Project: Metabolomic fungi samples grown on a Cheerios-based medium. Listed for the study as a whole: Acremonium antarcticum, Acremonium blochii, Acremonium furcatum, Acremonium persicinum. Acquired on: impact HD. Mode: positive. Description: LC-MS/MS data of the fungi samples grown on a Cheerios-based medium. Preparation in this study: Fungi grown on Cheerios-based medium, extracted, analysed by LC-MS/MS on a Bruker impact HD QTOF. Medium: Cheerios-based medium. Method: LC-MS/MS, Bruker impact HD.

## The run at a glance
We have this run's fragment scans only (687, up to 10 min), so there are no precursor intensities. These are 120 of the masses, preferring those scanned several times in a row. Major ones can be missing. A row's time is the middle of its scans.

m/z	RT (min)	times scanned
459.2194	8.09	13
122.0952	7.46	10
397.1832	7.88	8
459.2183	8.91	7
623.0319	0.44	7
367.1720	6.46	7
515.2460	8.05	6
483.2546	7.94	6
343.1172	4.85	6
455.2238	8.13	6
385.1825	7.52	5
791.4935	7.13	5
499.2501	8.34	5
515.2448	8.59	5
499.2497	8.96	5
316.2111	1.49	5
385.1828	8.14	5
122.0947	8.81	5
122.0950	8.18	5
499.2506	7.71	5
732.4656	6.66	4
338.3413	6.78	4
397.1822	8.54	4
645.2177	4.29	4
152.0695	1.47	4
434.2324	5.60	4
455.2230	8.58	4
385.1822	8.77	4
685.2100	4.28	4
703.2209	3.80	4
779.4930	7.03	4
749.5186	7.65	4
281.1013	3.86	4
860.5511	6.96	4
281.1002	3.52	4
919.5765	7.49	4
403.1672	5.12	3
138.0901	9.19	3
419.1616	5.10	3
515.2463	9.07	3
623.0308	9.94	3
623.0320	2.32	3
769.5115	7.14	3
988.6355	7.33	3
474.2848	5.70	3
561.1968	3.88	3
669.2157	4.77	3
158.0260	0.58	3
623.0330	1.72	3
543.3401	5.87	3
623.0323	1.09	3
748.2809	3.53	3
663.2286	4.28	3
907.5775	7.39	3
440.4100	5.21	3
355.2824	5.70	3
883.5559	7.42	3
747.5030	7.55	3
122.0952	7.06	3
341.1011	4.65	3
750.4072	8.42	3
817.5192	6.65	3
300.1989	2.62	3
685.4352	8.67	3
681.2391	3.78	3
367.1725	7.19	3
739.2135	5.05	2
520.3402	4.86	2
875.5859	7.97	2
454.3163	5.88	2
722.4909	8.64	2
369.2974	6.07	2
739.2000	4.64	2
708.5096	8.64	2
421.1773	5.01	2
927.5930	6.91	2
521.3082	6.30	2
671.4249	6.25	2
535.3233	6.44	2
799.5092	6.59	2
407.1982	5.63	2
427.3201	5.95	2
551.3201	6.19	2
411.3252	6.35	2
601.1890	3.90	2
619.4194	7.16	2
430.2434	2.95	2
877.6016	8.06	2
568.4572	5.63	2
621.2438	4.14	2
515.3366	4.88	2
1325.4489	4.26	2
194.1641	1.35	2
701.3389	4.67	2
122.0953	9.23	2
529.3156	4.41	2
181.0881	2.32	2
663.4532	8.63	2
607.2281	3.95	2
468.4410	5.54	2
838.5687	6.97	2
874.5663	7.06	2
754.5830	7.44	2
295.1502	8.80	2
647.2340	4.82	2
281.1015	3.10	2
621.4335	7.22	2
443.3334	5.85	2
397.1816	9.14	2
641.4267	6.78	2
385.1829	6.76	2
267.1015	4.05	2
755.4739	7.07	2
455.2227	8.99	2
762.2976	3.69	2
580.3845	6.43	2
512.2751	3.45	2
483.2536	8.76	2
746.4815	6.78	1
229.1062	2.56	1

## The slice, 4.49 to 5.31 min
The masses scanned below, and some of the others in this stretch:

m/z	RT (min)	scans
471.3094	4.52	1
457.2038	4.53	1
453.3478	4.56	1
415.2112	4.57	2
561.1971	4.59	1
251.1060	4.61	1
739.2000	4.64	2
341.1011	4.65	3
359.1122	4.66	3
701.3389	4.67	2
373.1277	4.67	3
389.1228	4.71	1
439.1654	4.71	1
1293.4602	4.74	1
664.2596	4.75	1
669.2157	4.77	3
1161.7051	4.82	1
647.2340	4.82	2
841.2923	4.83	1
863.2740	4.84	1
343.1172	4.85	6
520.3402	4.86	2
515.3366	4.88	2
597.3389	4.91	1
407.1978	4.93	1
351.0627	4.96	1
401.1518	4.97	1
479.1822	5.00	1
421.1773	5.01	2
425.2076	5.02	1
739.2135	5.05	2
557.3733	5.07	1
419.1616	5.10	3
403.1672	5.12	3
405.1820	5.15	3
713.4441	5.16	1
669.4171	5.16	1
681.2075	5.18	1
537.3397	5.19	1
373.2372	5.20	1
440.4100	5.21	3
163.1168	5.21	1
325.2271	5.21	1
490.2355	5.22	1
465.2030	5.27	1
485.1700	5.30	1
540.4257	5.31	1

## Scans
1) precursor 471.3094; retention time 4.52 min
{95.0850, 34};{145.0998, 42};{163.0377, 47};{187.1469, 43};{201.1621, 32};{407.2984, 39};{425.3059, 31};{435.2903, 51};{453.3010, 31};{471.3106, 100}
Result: Small ions: 145.0998 C11H13+, 95.0850 C7H11+. Formula candidates: C22H48O8P+, score 0.18.

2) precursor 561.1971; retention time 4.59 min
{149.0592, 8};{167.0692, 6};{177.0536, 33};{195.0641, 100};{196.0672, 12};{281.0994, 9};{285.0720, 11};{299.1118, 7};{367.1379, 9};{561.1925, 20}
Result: Ion formula C28H33O12+; adduct and structure open. Estimated probability 0.93.
Annotated peaks: 149.0592 C9H9O2+; 167.0692 C9H11O3+; 177.0536 C10H9O3+; 195.0641 C10H11O4+; 281.0994 C14H17O6+; 561.1925 precursor

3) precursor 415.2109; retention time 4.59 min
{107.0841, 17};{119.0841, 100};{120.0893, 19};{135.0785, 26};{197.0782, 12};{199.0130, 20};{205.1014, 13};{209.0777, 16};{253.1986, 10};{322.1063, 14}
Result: Likely formula C24H30O6 ([M+H]+, ion C24H31O6+). This scan alone may not settle the call. Estimated probability 0.72.
Structure candidates for C24H30O6 [M+H]+, most likely first: Austinoneol, C=C1C2(C)CC3=C(C)C4(C=CC(=O)OC4(C)C)CCC3(C)C1(C(=O)OC)C(=O)C2O: 12%; CCc1ccc(C2OC3COC(c4ccc(CC)cc4)OC3C(C(O)CO)O2)cc1: 6%; Dimethyldibenzylidene sorbitol, Cc1ccc(C2OC3COC(c4ccc(C)c(C)c4)OC3C(C(O)CO)O2)cc1C: 5%; not listed: 77%
Annotated peaks: 107.0841 C8H11+; 119.0841 C9H11+; 135.0785 C9H11O+

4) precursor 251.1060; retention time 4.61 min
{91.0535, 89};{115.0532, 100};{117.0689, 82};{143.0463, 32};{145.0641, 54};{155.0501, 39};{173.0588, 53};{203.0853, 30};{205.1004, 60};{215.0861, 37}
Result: Likely formula C17H14O2 ([M+H]+, ion C17H15O2+). Estimated probability 0.96. Class: Dihydrofurans.
Structure candidates for C17H14O2 [M+H]+, most likely first: Ralfuranone L, O=C1OCC(c2ccccc2)=C1Cc1ccccc1: 29%; gymnoascolide A, O=C1OCC(Cc2ccccc2)=C1c1ccccc1: 9%; 4-benzyl-2-phenyl-2H-furan-5-one, O=C1OC(c2ccccc2)C=C1Cc1ccccc1: 4%; not listed: 58%
Annotated peaks: 91.0535 C7H7+; 115.0532 C9H7+; 117.0689 C9H9+; 145.0641 C10H9O+; 173.0588 C11H9O2+ (C6H6 lost); 205.1004 C16H13+ (CH2O2 lost)

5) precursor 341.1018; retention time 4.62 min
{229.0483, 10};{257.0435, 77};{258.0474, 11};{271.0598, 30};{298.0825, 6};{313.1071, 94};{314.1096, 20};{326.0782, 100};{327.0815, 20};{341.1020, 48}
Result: Ion formula C19H17O6+; adduct and structure open. This ion alone may not settle the call.

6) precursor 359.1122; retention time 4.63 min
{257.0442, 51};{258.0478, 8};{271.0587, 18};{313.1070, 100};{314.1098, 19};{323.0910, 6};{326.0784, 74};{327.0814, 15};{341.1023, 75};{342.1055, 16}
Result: Ion formula probably C19H19O7+. This ion alone may not settle the call.

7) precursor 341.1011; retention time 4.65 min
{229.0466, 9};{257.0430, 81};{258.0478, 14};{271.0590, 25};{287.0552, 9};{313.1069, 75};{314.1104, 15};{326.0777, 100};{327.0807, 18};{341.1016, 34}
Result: Ion formula C19H17O6+; adduct and structure open. This ion alone may not settle the call.

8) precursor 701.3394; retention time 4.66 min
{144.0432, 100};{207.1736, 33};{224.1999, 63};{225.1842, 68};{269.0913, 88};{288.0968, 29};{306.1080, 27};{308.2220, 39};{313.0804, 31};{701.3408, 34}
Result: No annotation.

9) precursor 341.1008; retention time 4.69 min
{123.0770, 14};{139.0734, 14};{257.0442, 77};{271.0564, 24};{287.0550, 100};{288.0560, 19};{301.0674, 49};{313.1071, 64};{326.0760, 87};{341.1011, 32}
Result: Ion formula probably C19H17O6+.

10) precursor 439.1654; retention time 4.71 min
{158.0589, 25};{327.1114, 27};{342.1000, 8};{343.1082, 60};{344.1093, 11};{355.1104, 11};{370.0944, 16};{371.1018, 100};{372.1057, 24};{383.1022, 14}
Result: Likely formula C27H22N2O4 ([M+H]+, ion C27H23N2O4+).

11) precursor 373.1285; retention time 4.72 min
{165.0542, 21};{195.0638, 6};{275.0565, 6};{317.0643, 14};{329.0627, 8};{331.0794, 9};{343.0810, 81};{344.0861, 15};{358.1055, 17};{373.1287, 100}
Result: Mass differences fit C3H6 to 331.0794, C4H8 to 317.0643. Formula candidates: C21H17N4O3+, score 0.29; C15H26NaO7S+, score 0.15.

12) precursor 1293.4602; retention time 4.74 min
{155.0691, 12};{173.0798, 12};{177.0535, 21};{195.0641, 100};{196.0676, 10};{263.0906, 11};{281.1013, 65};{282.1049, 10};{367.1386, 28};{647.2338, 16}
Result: Likely formula C32H38O14 ([2M+H]+, ion C64H77O28+). This ion alone may not settle the call. Estimated probability 0.70.
Annotated peaks: 155.0691 C8H11O3+; 173.0798 C8H13O4+; 177.0535 C10H9O3+; 195.0641 C10H11O4+; 263.0906 C14H15O5+

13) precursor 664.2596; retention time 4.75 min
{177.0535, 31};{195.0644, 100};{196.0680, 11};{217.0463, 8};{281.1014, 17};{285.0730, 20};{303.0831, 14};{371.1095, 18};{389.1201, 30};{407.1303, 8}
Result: Elutes with scan 12, and the two masses fit one molecule, C32H38O14, as [2M+H]+ there and [M+NH4]+ here. So this ion is probably C32H42NO14+.
Structure candidates for C32H38O14 [M+NH4]+, most likely first: CC1CC(=O)OC(C)Cc2cc(O)cc(O)c2C(=O)OC(C)CC(=O)OC(C)Cc2cc(O)cc(O)c2C(=O)OC(C)CC(=O)O1: 44%; Obuticin, CC1CC(=O)OC(C)Cc2cc(O)cc(O)c2C(=O)OC(C)Cc2cc(O)cc(O)c2C(=O)OC(C)CC(=O)OC(C)CC(=O)O1: 13%; not listed: 43%
Annotated peaks: 177.0535 C10H9O3+; 195.0644 C10H11O4+; 281.1014 C17H15NO3+•; 285.0730 C16H13O5+; 303.0831 C16H15O6+; 371.1095 C20H19O7+; 389.1201 C20H21O8+; 407.1303 C20H23O9+

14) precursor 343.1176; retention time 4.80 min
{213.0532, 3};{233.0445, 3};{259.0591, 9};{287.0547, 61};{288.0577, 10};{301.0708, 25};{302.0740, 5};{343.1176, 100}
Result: Formula candidates: C20H15N4O2+, score 0.10.

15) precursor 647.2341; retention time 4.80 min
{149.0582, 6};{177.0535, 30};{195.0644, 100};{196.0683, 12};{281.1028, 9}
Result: Comes out with scan 12, and together they fit one molecule, C32H38O14, as [2M+H]+ there and [M+H]+ here. The ion is then C32H39O14+.
Structure candidates for C32H38O14 [M+H]+, most likely first: CC1CC(=O)OC(C)Cc2cc(O)cc(O)c2C(=O)OC(C)CC(=O)OC(C)Cc2cc(O)cc(O)c2C(=O)OC(C)CC(=O)O1: 35%; Obuticin, CC1CC(=O)OC(C)Cc2cc(O)cc(O)c2C(=O)OC(C)Cc2cc(O)cc(O)c2C(=O)OC(C)CC(=O)OC(C)CC(=O)O1: 16%; not listed: 49%
Annotated peaks: 149.0582 C9H9O2+; 177.0535 C10H9O3+; 195.0644 C10H11O4+

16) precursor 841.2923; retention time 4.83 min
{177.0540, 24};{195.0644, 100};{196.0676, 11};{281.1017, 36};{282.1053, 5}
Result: Ion formula probably C42H49O18+. Estimated probability 0.73.
Annotated peaks: 177.0540 C10H9O3+; 195.0644 C10H11O4+

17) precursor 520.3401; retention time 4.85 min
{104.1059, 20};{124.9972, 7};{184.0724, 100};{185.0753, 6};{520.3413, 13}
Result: Lipid: LPC 18:2 (C26H50NO7P, [M+H]+).
Annotated peaks: 104.1059 C5H14NO+; 184.0724 C5H15NO4P+; 520.3413 precursor

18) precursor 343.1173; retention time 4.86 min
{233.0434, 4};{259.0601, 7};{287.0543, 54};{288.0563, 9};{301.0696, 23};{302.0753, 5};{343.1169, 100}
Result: Likely formula C19H18O6 ([M+H]+, ion C19H19O6+). Estimated probability 0.98.
Structure candidates for C19H18O6 [M+H]+, most likely first: C=CC(C)(C)c1c(O)c2c3c(c(O)cc(C)c3c1O)C(O)=C(O)C2=O: 19%; 1,4,6-Trihydroxy-5-methoxy-7-prenylxanthone, COc1c(O)c(CC=C(C)C)cc2c(=O)c3c(O)ccc(O)c3oc12: 7%; Umbilicaxanthone A, COc1cc(CC=C(C)C)c(O)c2c(=O)c3cc(O)cc(O)c3oc12: 7%; not listed: 67%
Annotated peaks: 233.0434 C12H9O5+; 287.0543 C15H11O6+ (C4H8 lost); 301.0696 C16H13O6+ (C3H6 lost); 343.1169 precursor

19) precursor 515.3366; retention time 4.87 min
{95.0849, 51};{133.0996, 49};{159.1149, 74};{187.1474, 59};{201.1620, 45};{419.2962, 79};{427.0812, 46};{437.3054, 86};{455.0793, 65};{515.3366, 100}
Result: Small ions: 159.1149 C12H15+, 133.0996 C10H13+, 95.0849 C7H11+.

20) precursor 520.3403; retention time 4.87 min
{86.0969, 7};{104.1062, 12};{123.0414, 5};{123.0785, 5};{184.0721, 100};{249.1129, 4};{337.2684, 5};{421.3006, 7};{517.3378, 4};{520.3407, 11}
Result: LPC 18:2, C26H50NO7P, [M+H]+; lysophosphatidylcholine by its class-specific fragments.
Annotated peaks: 104.1062 C5H14NO+; 184.0721 C5H15NO4P+; 520.3407 precursor

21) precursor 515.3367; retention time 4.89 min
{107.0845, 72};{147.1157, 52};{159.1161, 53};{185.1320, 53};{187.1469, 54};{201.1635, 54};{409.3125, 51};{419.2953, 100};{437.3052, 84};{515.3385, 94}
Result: Small ions: 159.1161 C12H15+, 147.1157 C11H15+, 107.0845 C8H11+.

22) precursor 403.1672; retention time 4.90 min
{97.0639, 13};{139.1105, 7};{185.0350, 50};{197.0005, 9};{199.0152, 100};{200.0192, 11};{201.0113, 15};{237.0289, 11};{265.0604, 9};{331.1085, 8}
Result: Likely formula C23H27ClO4 ([M+H]+, ion C23H28ClO4+).

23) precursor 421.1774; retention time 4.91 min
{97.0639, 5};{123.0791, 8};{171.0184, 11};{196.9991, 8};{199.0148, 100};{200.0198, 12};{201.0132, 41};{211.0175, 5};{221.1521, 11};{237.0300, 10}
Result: Likely formula C23H29ClO5 ([M+H]+, ion C23H30ClO5+). Estimated probability 0.82.
Structure candidates for C23H29ClO5 [M+H]+, most likely first: Ascofuranone, CC(=CCc1c(O)c(Cl)c(C)c(C=O)c1O)CCC=C(C)C1CC(=O)C(C)(C)O1: 34%; C=C(C=CC1(C)C(C)CCC(=O)C1C)C(O)Cc1c(O)c(Cl)c(C)c(C=O)c1O: 6%; not listed: 60%
Annotated peaks: 97.0639 C6H9O+; 123.0791 C8H11O+; 171.0184 C8H8ClO2+; 196.9991 C9H6ClO3+; 199.0148 C9H8ClO3+; 221.1521 C14H21O2+; 237.0300 C12H10ClO3+

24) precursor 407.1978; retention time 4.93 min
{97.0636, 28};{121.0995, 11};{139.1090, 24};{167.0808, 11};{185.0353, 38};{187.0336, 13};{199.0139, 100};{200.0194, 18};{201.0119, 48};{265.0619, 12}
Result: Likely formula C23H31ClO4 ([M+H]+, ion C23H32ClO4+). Estimated probability 0.80.
Structure candidates for C23H31ClO4 [M+H]+, most likely first: C=C1CCC(O)C(C)(C)C1CCC(C)=CCc1c(O)c(Cl)c(C)c(C=O)c1O: 15%; Ilicicolin C, CC(=CCc1c(O)c(Cl)c(C)c(C=O)c1O)CCC1(C)C(C)CCC(=O)C1C: 9%; C=C(C)C(O)CCC(C)=CCCC(C)=CCc1c(O)c(Cl)c(C)c(C=O)c1O: 4%; LL-Z1272alpha epoxide, CC(=CCc1c(O)c(Cl)c(C)c(C=O)c1O)CCC=C(C)CCC1OC1(C)C: 3%; not listed: 69%
Annotated peaks: 97.0636 C6H9O+; 121.0995 C9H13+; 185.0353 C9H10ClO2+; 199.0139 C9H8ClO3+

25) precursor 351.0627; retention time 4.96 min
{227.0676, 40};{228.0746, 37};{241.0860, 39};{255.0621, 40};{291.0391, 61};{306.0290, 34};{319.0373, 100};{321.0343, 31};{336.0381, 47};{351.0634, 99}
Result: Mass differences fit C2H4O2 to 291.0391.

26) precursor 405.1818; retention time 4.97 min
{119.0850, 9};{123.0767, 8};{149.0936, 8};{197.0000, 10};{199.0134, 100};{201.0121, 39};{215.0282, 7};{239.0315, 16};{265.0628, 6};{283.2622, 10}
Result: Tentatively ascochlorin, CC(C=CC1(C)C(C)CCC(=O)C1C)=CCc1c(O)c(Cl)c(C)c(C=O)c1O or a related isomer (C23H29ClO4, [M+H]+). Estimated probability 0.51.
Structure candidates for C23H29ClO4 [M+H]+, most likely first: ascochlorin, CC(C=CC1(C)C(C)CCC(=O)C1C)=CCc1c(O)c(Cl)c(C)c(C=O)c1O: 34%; Cc1c(Cl)c(O)c2c(c1C=O)OC(C)(C=CC1(C)C(C)CCC(=O)C1C)CC2: 18%; CC(C=CC1(C)CCC(C)C(=O)C1C)=CCc1c(O)c(Cl)c(C)c(C=O)c1O: 3%; not listed: 45%
Annotated peaks: 119.0850 C9H11+; 199.0134 C9H8ClO3+

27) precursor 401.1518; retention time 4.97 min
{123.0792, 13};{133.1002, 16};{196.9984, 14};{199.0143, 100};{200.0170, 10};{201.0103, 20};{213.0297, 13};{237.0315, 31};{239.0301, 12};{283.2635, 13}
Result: Small ions: 133.1002 C10H13+.

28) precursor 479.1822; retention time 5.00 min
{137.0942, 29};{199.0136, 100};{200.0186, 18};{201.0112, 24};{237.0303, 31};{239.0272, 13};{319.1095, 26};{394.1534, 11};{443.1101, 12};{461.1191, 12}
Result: Likely formula C25H31ClO7 ([M+H]+, ion C25H32ClO7+). Estimated probability 0.78.
Structure candidates for C25H31ClO7 [M+H]+, most likely first: CC(=CCc1c(O)c(C=O)c(C)c(Cl)c1OCC(=O)O)CCC=C(C)C1CC(=O)C(C)(C)O1: 39%; CC(C=CC1(C)C(C)CCC(=O)C1C)=CCc1c(O)c(C=O)c(C)c(Cl)c1OOCC(=O)O: 5%; not listed: 56%
Annotated peaks: 137.0942 C9H13O+; 199.0136 C9H8ClO3+; 237.0303 C12H10ClO3+

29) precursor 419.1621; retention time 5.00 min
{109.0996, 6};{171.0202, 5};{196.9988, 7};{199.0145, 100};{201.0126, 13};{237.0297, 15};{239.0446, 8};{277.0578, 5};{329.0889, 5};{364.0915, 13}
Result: Likely formula C23H27ClO5 ([M+H]+, ion C23H28ClO5+). Estimated probability 0.86.
Structure candidates for C23H27ClO5 [M+H]+, most likely first: CC(=CCc1c(O)c(Cl)c(C)c(C=O)c1O)CCC=C(C)C1=CC(=O)C(C)(C)O1: 39%; not listed: 61%
Annotated peaks: 109.0996 C8H13+; 171.0202 C8H8ClO2+; 196.9988 C9H6ClO3+; 199.0145 C9H8ClO3+; 237.0297 C12H10ClO3+; 239.0446 C12H12ClO3+

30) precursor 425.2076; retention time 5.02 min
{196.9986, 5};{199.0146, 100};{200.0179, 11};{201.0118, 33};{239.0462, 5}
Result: Likely formula C23H33ClO5 ([M+H]+, ion C23H34ClO5+). Estimated probability 0.92.
Structure candidates for C23H33ClO5 [M+H]+, most likely first: Chlorocylindrocarpol, CC(=CCc1c(O)c(Cl)c(C)c(C=O)c1O)CCC=C(C)CCC(O)C(C)(C)O: 23%; not listed: 77%
Annotated peaks: 196.9986 C9H6ClO3+; 199.0146 C9H8ClO3+; 239.0462 C12H12ClO3+

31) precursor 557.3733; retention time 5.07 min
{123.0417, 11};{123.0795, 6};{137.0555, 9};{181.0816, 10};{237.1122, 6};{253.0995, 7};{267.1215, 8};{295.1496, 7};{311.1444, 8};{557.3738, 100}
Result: Small ions: 123.0795 C8H11O+.

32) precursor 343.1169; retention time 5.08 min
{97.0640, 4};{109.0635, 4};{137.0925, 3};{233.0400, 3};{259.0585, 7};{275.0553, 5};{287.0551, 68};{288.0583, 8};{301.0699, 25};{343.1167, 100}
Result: Ion formula probably C19H19O6+. The call may need more than this one scan.

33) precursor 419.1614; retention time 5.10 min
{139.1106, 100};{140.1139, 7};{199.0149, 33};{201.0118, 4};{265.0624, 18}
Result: Ion formula probably C23H28ClO5+. Estimated probability 0.66.
Annotated peaks: 139.1106 C9H15O+; 199.0149 C9H8ClO3+

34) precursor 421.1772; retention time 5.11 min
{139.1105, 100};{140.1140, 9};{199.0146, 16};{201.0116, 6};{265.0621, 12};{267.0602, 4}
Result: Ion formula probably C23H30ClO5+. Estimated probability 0.82.
Structure candidates, most likely first: 4'-ketoascochlorin, CC(=CCc1c(O)c(Cl)c(C)c(C=O)c1O)C(=O)CC1(C)C(C)CCC(=O)C1C as [M+H]+: 39%; C=C(C=CC1(C)C(C)CCC(=O)C1C)C(O)Cc1c(O)c(Cl)c(C)c(C=O)c1O as [M+H]+: 8%; Cc1c(Cl)c(O)c(CC=C(CO)C(O)CC2(C)C(C)CCC(=O)C2C)c(O)c1C=O as [M+H-H2O]+: 7%; Cc1c(Cl)c2c(c(O)c1C=O)CC(C(C)(O)C=CC1(C)C(C)CCC(=O)C1C)O2 as [M+H]+: 7%; Ascofuranone, CC(=CCc1c(O)c(Cl)c(C)c(C=O)c1O)CCC=C(C)C1CC(=O)C(C)(C)O1 as [M+H]+: 6%; not listed: 33%
Annotated peaks: 139.1105 C9H15O+; 199.0146 C9H8ClO3+

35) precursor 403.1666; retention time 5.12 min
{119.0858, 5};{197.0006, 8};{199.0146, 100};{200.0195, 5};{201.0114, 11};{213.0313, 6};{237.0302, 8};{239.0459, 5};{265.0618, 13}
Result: Ion formula C23H28ClO4+; adduct and structure open. Estimated probability 0.94.
Annotated peaks: 199.0146 C9H8ClO3+; 237.0302 C12H10ClO3+; 239.0459 C12H12ClO3+; 265.0618 C14H14ClO3+

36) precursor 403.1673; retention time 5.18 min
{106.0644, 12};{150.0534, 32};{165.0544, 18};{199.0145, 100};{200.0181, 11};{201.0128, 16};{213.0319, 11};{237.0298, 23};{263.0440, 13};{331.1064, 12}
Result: Likely formula C23H27ClO4 ([M+H]+, ion C23H28ClO4+). Estimated probability 0.81.
Structure candidates, most likely first: Ilicicolin E, CC(C=CC1(C)C(C)C=CC(=O)C1C)=CCc1c(O)c(Cl)c(C)c(C=O)c1O as [M+H]+: 7%; Ascofuranone, CC(=CCc1c(O)c(Cl)c(C)c(C=O)c1O)CCC=C(C)C1CC(=O)C(C)(C)O1 as [M+H-H2O]+: 5%; C=C(C=CC1(C)C(C)CCC(=O)C1C)C(O)Cc1c(O)c(Cl)c(C)c(C=O)c1O as [M+H-H2O]+: 4%; not listed: 84%
Annotated peaks: 199.0145 C9H8ClO3+; 237.0298 C12H10ClO3+; 263.0440 C14H12ClO3+; 331.1064 C19H20ClO3+ (C4H8O lost)

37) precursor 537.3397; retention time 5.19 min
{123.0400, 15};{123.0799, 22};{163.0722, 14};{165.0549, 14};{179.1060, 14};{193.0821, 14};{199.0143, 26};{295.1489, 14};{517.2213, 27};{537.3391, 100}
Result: Small ions: 123.0799 C8H11O+.

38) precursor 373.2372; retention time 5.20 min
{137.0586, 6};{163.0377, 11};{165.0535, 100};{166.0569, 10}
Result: LL-Z1272.Episilon, C23H32O4, [M+H]+, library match (level 2). SMILES CC(=CCc1c(O)cc(C)c(C=O)c1O)CCC1(C)C(C)CCC(=O)C1C Stereochemistry is not determined.
Annotated peaks: 137.0586 C8H9O2+; 163.0377 C9H7O3+; 165.0535 C9H9O3+

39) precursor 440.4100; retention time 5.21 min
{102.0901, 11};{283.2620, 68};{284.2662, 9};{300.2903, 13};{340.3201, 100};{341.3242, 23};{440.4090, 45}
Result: Likely formula C27H53NO3 ([M+H]+, ion C27H54NO3+). Estimated probability 0.94.
Structure candidates for C27H53NO3 [M+H]+, most likely first: CCCCCCCCCCCCCCCC(=O)OCCN1C(C)(C)CC(O)CC1(C)C (in silico): 20%; not listed: 80%
Annotated peaks: 102.0901 C5H12NO+; 283.2620 C18H35O2+; 340.3201 C21H42NO2+; 440.4090 precursor

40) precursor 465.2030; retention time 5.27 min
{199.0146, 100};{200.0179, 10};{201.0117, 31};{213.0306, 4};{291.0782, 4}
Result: Ion formula C25H34ClO6+; adduct and structure open. Estimated probability 0.93.
Structure candidates for C25H33ClO6 [M+H]+, most likely first: CC(=O)OC(CC1(C)C(C)CCC(=O)C1C)C(C)=CCc1c(O)c(Cl)c(C)c(C=O)c1O: 13%; not listed: 87%
Annotated peaks: 199.0146 C9H8ClO3+; 213.0306 C10H10ClO3+

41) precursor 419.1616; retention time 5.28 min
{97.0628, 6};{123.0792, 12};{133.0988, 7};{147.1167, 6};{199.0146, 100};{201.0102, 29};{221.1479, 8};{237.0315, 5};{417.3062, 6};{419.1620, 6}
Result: Likely formula C23H27ClO5 ([M+H]+, ion C23H28ClO5+). Estimated probability 0.97.
Structure candidates for C23H27ClO5 [M+H]+, most likely first: CC(=CCc1c(O)c(Cl)c(C)c(C=O)c1O)CCC=C(C)C1=CC(=O)C(C)(C)O1: 39%; not listed: 61%
Annotated peaks: 123.0792 C8H11O+; 199.0146 C9H8ClO3+; 419.1620 precursor

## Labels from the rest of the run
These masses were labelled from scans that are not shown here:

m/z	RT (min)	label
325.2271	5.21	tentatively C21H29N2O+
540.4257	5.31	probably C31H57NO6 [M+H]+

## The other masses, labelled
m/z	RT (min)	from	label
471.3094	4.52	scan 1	unlabelled
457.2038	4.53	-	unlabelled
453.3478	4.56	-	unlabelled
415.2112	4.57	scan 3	probably C24H30O6 [M+H]+
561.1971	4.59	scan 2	C28H33O12+
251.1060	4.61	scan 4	probably C17H14O2 [M+H]+
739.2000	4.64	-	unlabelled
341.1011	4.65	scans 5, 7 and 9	probably C19H17O6+
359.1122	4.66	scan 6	tentatively C19H19O7+
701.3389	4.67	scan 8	unlabelled
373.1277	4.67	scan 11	unlabelled
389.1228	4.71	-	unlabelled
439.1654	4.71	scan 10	probably C27H22N2O4 [M+H]+
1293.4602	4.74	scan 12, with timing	probably [2M+H]+ of the molecule that gives 664.2596 (C32H38O14)
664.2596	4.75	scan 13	probably C32H38O14 [M+NH4]+
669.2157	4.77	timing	probably [M+Na]+ of the molecule that gives 664.2596 (C32H38O14)
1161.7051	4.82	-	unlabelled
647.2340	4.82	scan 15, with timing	probably [M+H]+ of the molecule that gives 664.2596 (C32H38O14)
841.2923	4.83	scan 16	tentatively C42H49O18+
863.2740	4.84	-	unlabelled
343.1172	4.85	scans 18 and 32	probably C19H18O6 [M+H]+
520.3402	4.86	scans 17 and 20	LPC 18:2, C26H50NO7P [M+H]+
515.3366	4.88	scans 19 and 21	unlabelled
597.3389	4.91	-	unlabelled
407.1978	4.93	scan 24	probably C23H31ClO4 [M+H]+
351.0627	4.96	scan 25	unlabelled
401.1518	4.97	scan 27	unlabelled
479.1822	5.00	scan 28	probably C25H31ClO7 [M+H]+
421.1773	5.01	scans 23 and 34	probably C23H29ClO5 [M+H]+
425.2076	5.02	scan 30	probably C23H33ClO5 [M+H]+
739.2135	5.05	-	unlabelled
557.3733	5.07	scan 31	unlabelled
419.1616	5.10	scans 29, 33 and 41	probably C23H27ClO5 [M+H]+
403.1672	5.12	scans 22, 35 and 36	probably C23H27ClO4 [M+H]+
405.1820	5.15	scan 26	tentatively ascochlorin or an isomer, C23H29ClO4 [M+H]+
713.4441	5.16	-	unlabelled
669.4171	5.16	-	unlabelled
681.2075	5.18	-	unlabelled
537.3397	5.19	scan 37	unlabelled
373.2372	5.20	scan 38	putatively LL-Z1272.Episilon, C23H32O4 [M+H]+
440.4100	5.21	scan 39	probably C27H53NO3 [M+H]+
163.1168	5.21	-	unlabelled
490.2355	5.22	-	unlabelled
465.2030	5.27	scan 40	C25H34ClO6+
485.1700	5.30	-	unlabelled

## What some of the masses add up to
- At 4.75 min, 4 masses probably come from one molecule, C32H38O14: 664.2596 [M+NH4]+, 647.2340 [M+H]+, 669.2157 [M+Na]+ and 1293.4602 [2M+H]+.